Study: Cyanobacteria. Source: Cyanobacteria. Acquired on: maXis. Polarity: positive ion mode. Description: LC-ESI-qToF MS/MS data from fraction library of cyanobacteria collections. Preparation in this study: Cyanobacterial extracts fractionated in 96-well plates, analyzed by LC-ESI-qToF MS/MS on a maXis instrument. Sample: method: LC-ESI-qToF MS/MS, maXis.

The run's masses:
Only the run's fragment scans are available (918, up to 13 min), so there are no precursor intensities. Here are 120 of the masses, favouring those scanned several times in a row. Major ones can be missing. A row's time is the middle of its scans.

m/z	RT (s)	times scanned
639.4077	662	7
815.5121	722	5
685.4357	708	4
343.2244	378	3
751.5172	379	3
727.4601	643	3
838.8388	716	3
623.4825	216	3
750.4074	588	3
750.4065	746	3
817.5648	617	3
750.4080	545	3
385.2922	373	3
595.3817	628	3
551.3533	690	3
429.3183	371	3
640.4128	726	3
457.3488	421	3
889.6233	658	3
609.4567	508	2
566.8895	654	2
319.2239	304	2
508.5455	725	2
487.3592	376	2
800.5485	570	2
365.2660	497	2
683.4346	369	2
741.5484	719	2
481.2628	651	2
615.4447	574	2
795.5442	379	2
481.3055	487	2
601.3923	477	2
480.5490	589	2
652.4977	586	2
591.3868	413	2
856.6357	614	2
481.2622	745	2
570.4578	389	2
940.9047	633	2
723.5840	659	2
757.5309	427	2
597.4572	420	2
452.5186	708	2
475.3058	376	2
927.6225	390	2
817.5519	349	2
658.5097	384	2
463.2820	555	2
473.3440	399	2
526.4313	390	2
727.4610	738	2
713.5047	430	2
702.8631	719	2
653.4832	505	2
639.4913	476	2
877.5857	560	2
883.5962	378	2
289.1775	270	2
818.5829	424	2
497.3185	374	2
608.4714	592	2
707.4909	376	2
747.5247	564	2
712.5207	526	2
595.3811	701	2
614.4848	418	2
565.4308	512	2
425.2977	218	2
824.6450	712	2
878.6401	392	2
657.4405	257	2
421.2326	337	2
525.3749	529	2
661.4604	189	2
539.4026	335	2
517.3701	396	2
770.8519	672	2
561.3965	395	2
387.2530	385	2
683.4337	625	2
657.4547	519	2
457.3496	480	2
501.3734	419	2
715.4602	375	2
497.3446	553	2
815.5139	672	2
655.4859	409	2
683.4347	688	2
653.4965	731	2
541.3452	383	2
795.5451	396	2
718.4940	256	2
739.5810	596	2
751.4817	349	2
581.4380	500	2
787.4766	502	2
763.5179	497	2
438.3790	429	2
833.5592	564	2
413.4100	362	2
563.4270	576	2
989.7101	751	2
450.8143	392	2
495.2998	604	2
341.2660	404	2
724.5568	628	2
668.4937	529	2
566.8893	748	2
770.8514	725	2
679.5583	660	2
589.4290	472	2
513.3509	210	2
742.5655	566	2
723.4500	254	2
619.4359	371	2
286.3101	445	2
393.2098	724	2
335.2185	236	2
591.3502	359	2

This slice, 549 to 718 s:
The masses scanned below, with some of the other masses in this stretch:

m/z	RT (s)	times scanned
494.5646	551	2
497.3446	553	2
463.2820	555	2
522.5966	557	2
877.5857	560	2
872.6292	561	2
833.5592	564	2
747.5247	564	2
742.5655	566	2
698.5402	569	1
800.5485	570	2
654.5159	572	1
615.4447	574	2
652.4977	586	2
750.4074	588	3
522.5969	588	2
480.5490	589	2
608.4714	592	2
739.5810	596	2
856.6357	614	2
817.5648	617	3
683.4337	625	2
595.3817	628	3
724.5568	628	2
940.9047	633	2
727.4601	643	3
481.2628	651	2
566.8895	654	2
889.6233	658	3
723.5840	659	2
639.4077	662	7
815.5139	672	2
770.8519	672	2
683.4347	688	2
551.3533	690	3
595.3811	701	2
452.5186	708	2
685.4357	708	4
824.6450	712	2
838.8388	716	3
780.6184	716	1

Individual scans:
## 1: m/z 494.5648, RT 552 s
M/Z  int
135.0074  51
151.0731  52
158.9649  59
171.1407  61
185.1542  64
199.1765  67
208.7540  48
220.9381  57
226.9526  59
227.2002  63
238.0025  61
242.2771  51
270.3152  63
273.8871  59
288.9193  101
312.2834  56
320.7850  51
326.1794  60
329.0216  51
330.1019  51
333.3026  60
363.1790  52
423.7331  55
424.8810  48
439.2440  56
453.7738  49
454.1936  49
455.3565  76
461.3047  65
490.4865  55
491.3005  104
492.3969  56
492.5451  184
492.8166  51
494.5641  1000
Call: Tentative composition C34H72N+.

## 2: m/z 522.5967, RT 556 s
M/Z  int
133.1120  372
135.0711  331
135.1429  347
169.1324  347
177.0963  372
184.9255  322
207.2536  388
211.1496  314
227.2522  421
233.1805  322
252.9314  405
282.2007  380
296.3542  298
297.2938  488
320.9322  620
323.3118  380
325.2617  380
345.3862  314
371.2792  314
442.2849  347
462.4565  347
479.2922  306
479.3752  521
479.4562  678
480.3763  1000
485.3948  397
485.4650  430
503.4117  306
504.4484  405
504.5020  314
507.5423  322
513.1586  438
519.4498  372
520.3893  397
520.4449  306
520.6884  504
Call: Tentative composition C36H76N+.

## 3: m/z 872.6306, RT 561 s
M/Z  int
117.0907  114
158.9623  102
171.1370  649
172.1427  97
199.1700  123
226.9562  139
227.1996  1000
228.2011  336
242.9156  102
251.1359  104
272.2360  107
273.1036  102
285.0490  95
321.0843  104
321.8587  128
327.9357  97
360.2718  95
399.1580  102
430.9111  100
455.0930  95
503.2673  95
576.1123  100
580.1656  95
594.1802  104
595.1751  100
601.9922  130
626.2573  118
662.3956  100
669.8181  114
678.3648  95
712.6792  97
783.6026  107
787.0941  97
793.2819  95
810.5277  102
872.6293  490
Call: Tentative composition C44H90NO15+. The call may need more than this one scan. Estimated probability 0.55.
Assigned peaks:
  872.6293 precursor
  662.3956 C29H60NO15+
  503.2673 C21H43O13+
  272.2360 C19H30N+
  227.1996 C14H27O2+
  199.1700 C12H23O2+
  171.1370 C10H19O2+
  117.0907 C6H13O2+

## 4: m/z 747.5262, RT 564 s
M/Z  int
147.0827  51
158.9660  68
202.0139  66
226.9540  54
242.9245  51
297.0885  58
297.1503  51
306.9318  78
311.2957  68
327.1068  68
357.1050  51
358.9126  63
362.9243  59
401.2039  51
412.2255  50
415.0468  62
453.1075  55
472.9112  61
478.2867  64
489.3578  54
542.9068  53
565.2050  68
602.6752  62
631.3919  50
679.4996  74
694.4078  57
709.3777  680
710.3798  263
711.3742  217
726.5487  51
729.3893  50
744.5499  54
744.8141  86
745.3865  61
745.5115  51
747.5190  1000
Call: Tentative composition C38H76NaO12+. Another ion of the same compound would help confirm this. Much of the strong signal is not assigned to this ion.

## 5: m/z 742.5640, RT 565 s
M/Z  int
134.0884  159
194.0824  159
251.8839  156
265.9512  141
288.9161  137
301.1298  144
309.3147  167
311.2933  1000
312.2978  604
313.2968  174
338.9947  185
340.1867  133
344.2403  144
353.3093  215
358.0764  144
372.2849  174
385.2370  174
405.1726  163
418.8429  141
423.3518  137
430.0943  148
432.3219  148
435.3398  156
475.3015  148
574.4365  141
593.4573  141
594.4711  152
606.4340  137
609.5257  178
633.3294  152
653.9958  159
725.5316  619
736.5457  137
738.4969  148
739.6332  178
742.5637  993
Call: Tentative composition C38H80NO12+. A better scan would help confirm this.

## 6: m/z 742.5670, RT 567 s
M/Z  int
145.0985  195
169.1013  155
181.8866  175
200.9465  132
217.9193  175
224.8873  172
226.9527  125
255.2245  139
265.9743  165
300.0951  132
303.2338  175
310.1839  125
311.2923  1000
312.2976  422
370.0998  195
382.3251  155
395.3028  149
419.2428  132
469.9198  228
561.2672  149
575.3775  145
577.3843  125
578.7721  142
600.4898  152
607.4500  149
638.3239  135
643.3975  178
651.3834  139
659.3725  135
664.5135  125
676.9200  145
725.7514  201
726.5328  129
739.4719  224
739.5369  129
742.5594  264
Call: Tentative composition C38H80NO12+. A better scan would help confirm this. Much of the strong signal is not assigned to this ion.

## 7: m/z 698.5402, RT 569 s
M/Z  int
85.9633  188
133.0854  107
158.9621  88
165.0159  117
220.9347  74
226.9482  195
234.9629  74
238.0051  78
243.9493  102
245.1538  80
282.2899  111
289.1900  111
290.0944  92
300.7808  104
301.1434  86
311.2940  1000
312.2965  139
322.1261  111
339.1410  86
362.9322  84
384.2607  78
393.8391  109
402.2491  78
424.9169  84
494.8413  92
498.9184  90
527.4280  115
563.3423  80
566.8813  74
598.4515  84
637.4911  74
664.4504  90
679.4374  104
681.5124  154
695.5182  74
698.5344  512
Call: [M+NH4]+ of C36H72O11; a weak lead is CCCCCCCCCCCCCCCCCC(=O)OCCOCCOCCOCCOCCOCCOCCOCCOCCO or something close to it. Estimated probability 0.51.
Assigned peaks:
  698.5344 precursor
  681.5124 C36H73O11+ (loss of NH3)
  637.4911 C34H69O10+ (loss of C2H7NO)
  598.4515 C30H64NO10+
  384.2607 C17H38NO8+
  311.2940 C20H39O2+
  301.1434 C18H21O4+
  245.1538 C16H21O2+
  133.0854 C6H13O3+

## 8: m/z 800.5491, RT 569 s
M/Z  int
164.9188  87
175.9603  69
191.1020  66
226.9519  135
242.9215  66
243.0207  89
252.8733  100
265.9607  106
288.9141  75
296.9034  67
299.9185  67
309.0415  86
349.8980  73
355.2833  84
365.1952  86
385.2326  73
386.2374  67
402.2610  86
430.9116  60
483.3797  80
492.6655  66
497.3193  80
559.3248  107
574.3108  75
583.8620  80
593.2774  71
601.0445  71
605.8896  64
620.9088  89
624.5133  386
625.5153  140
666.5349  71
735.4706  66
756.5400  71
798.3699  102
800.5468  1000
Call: Tentative composition C43H78NO12+. Another ion of the same compound would help confirm this.

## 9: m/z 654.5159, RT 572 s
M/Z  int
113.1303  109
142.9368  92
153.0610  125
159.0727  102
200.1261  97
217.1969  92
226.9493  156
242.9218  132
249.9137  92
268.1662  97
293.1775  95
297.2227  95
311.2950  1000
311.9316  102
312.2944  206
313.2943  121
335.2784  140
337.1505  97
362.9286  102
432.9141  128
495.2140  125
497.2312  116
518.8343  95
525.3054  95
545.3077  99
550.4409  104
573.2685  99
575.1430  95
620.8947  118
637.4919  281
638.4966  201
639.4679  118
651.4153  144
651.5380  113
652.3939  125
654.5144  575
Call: The ion is C34H72NO10+. A better scan would help confirm this.

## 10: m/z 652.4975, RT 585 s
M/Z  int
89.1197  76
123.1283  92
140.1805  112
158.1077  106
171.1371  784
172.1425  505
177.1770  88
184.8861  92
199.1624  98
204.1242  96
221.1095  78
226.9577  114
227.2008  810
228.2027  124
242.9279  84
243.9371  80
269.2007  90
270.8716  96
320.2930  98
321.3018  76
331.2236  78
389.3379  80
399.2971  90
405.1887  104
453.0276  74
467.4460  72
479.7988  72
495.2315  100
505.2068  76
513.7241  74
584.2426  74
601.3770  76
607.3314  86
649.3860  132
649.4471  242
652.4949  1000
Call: Tentative composition C34H70NO10+. A better scan would help confirm this.

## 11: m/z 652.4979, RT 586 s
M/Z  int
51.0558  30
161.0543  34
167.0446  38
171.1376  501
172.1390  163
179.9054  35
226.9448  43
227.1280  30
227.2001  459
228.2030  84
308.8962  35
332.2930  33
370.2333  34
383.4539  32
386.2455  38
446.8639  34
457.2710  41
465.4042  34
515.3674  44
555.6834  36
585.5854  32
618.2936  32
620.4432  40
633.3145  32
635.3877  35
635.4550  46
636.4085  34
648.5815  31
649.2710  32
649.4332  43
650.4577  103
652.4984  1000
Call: [M+NH4]+ of C34H66O10; a weak lead is CCCCCCCCCCCC(=O)OCCOCCOCCOCCOCCOCCOCCOC(=O)CCCCCCC or something close to it. A better scan would help confirm this. Estimated probability 0.53.
Assigned peaks:
  652.4984 precursor
  332.2930 C22H38NO+
  227.2001 C14H27O2+
  227.1280 C12H19O4+
  171.1376 C10H19O2+

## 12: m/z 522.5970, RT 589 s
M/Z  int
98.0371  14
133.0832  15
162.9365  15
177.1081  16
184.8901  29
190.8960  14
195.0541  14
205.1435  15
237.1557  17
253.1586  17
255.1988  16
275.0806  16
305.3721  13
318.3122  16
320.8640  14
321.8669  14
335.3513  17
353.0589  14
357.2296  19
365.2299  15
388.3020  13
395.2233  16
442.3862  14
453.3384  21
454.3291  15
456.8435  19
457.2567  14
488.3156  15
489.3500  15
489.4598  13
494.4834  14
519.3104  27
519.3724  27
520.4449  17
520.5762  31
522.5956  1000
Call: Tentative composition C36H76N+.

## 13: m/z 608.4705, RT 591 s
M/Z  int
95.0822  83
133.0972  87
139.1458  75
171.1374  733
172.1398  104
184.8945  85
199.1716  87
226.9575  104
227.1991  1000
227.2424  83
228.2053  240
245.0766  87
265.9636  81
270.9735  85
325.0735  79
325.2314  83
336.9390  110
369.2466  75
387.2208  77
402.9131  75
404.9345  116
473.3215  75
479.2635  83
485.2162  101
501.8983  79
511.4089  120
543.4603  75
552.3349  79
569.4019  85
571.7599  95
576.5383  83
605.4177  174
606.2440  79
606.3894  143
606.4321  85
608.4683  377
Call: [M+NH4]+ of C32H62O9; a weak lead is CCCCCCCCCCCC(=O)OCCOCCOCCOCCOCCOCCOC(=O)CCCCCCC or something close to it. A better scan would help confirm this. Estimated probability 0.66.
Assigned peaks:
  608.4683 precursor
  369.2466 C17H37O8+
  227.1991 C14H27O2+
  171.1374 C10H19O2+

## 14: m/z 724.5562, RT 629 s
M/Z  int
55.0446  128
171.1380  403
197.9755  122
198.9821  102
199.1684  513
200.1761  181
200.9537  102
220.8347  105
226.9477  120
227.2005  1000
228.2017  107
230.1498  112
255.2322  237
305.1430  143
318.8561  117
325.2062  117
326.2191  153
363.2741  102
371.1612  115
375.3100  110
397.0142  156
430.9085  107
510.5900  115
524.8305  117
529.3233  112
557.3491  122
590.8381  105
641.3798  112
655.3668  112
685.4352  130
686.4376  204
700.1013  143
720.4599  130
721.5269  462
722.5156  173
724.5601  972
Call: Tentative composition C38H78NO11+. A better scan would help confirm this.

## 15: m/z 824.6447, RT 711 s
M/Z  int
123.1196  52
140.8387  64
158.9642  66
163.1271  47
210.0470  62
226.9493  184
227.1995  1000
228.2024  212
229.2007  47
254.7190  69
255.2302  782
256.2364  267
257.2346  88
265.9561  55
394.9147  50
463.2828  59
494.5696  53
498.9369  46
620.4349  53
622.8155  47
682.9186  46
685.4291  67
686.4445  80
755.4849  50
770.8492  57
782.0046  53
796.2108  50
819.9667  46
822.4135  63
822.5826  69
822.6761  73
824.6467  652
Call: Ion C44H90NO12+, likely [M+NH4]+ of C44H86O12; structure open. Estimated probability 0.71.
Assigned peaks:
  824.6467 precursor
  494.5696 C34H72N+
  255.2302 C16H31O2+
  227.1995 C14H27O2+
Structure candidates for C44H86O12 [M+NH4]+, most likely first:
  CCCCCCCCCCCCCC(=O)OCCOCCOCCOCCOCCOCCOCCOCCOCCOC(=O)CCCCCCCCCCC (in silico) (0.23)
  other (0.77)

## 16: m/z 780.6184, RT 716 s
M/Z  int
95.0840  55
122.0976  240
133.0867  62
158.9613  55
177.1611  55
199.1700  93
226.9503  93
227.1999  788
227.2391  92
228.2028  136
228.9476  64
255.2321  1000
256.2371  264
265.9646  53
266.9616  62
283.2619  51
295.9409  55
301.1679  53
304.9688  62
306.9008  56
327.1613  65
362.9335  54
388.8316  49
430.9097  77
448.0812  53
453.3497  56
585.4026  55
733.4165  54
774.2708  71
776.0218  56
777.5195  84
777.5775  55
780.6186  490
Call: The ion is C42H86NO11+. Estimated probability 0.95. Likely class: Glycerolipids.
Assigned peaks:
  780.6186 precursor
  283.2619 C18H35O2+
  255.2321 C16H31O2+
  227.2391 C15H31O+
  227.1999 C14H27O2+
  199.1700 C12H23O2+
  95.0840 C7H11+

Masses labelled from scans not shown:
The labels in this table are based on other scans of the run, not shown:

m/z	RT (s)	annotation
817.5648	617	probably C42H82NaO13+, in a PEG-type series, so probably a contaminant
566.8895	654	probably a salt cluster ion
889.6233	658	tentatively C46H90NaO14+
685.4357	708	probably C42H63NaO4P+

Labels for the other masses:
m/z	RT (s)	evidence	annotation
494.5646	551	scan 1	tentatively C34H72N+
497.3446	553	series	likely a PEG-type polymer or detergent, one of a series with steps of C2H4O
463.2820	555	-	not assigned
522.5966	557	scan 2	tentatively C36H76N+
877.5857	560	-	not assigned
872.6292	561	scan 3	tentatively C44H90NO15+
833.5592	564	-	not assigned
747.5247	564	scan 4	tentatively C38H76NaO12+ (the spectrum may be mixed)
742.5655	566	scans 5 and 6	tentatively C38H80NO12+
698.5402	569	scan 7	tentatively CCCCCCCCCCCCCCCCCC(=O)OCCOCCOCCOCCOCCOCCOCCOCCOCCO or an isomer, C36H72O11 [M+NH4]+, usually a lab contaminant
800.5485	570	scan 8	tentatively C43H78NO12+
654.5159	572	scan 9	probably C34H72NO10+
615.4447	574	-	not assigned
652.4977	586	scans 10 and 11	tentatively CCCCCCCCCCCC(=O)OCCOCCOCCOCCOCCOCCOCCOC(=O)CCCCCCC or an isomer, C34H66O10 [M+NH4]+, usually a lab contaminant
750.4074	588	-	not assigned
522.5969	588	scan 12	tentatively C36H76N+
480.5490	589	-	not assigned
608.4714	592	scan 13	tentatively CCCCCCCCCCCC(=O)OCCOCCOCCOCCOCCOCCOC(=O)CCCCCCC or an isomer, C32H62O9 [M+NH4]+, usually a lab contaminant
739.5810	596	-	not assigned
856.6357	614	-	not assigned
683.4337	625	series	likely a PEG-type polymer or detergent, one of a series with steps of C2H4O
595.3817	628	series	likely a PEG-type polymer or detergent, one of a series with steps of C2H4O
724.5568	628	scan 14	tentatively C38H78NO11+
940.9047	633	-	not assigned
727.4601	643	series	likely a PEG-type polymer or detergent, one of a series with steps of C2H4O
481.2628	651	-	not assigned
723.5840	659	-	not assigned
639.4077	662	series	likely a PEG-type polymer or detergent, one of a series with steps of C2H4O
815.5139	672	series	likely a PEG-type polymer or detergent, one of a series with steps of C2H4O
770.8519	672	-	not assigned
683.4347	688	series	likely a PEG-type polymer or detergent, one of a series with steps of C2H4O
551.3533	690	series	likely a PEG-type polymer or detergent, one of a series with steps of C2H4O
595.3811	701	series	likely a PEG-type polymer or detergent, one of a series with steps of C2H4O
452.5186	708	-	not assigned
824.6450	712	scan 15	probably C44H86O12 [M+NH4]+
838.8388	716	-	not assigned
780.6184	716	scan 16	C42H86NO11+